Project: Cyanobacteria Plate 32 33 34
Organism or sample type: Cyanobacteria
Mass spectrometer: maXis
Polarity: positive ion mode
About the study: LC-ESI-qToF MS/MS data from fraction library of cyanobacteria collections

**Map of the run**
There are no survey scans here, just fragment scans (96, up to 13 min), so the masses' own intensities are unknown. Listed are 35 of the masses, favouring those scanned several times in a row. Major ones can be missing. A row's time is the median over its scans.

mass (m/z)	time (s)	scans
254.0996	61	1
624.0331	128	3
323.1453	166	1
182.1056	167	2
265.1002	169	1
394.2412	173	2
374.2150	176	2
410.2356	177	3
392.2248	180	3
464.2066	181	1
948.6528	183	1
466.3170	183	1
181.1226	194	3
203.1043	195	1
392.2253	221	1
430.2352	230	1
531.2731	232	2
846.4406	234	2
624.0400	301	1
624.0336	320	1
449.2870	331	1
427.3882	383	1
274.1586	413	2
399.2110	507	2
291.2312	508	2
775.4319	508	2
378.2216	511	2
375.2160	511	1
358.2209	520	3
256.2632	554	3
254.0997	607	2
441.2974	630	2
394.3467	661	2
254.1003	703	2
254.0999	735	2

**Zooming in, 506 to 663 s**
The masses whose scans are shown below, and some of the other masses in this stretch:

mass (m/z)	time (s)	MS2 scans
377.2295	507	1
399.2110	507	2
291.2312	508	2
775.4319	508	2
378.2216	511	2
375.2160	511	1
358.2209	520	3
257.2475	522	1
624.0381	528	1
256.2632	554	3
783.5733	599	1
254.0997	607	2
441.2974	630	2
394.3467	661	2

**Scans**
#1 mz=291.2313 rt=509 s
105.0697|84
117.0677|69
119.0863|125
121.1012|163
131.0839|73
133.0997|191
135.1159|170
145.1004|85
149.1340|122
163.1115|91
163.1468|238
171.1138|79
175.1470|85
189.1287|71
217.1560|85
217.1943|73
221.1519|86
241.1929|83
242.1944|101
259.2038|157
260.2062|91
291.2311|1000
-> Tentative composition C19H31O2+. This scan alone may not settle the call.

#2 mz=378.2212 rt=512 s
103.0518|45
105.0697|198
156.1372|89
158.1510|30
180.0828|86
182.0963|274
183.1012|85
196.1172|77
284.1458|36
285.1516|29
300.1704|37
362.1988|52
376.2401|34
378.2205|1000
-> The ion is C28H28N+. This scan alone may not settle the call.

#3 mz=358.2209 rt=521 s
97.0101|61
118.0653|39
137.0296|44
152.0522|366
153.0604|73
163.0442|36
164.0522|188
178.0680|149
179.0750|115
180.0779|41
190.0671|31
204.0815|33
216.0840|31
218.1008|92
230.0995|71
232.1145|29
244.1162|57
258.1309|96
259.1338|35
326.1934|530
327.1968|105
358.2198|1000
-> Ion C22H32NOS+, likely [M+H]+ of C22H31NOS; structure open. Confidence 0.79.
Structure candidates for C22H31NOS [M+H]+, most likely first: C=CCC(CCC=CC=CCCC=Cc1csc(C2CC2C)n1)OC (in silico), p=0.11; C=CCC(O)CCC(C)=CC=CCCC=Cc1csc(C2CC2C)n1, p=0.10; something else, p=0.79
Peaks: 97.0101 C5H5S+; 118.0653 C8H8N+; 152.0522 C8H10NS+; 153.0604 C8H11NS+•; 164.0522 C9H10NS+; 178.0680 C10H12NS+; 190.0671 C11H12NS+; 216.0840 C13H14NS+; 218.1008 C13H16NS+; 230.0995 C14H16NS+; 232.1145 C14H18NS+; 244.1162 C15H18NS+; 258.1309 C16H20NS+; 326.1934 C21H28NS+ (loss of CH4O); 358.2198 C22H32NOS+ (precursor)

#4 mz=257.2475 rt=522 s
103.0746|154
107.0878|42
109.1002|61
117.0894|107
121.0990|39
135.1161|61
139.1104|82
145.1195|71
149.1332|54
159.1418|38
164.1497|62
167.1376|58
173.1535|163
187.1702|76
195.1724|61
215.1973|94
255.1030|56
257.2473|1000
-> The ion is C16H33O2+. This scan alone may not settle the call.

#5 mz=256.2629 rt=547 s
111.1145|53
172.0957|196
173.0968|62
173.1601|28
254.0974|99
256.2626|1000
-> Tentative composition C16H34NO+. This scan alone may not settle the call.

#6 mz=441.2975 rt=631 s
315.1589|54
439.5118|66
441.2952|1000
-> The ion is C26H42NaO4+. Another ion of the same compound would help confirm this.

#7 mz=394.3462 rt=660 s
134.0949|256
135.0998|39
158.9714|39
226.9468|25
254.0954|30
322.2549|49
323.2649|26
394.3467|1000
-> The ion is C28H44N+. This scan alone may not settle the call.

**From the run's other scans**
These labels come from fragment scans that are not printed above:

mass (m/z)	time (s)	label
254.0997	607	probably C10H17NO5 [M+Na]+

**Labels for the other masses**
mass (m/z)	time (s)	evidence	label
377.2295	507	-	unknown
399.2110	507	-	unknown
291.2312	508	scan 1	tentatively C19H31O2+
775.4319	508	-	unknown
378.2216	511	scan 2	probably C28H28N+
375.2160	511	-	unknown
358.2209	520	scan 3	probably C22H31NOS [M+H]+
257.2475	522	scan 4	probably C16H33O2+
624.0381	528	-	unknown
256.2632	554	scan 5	tentatively C16H34NO+
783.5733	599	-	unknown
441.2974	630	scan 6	probably C26H42NaO4+
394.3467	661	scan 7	probably C28H44N+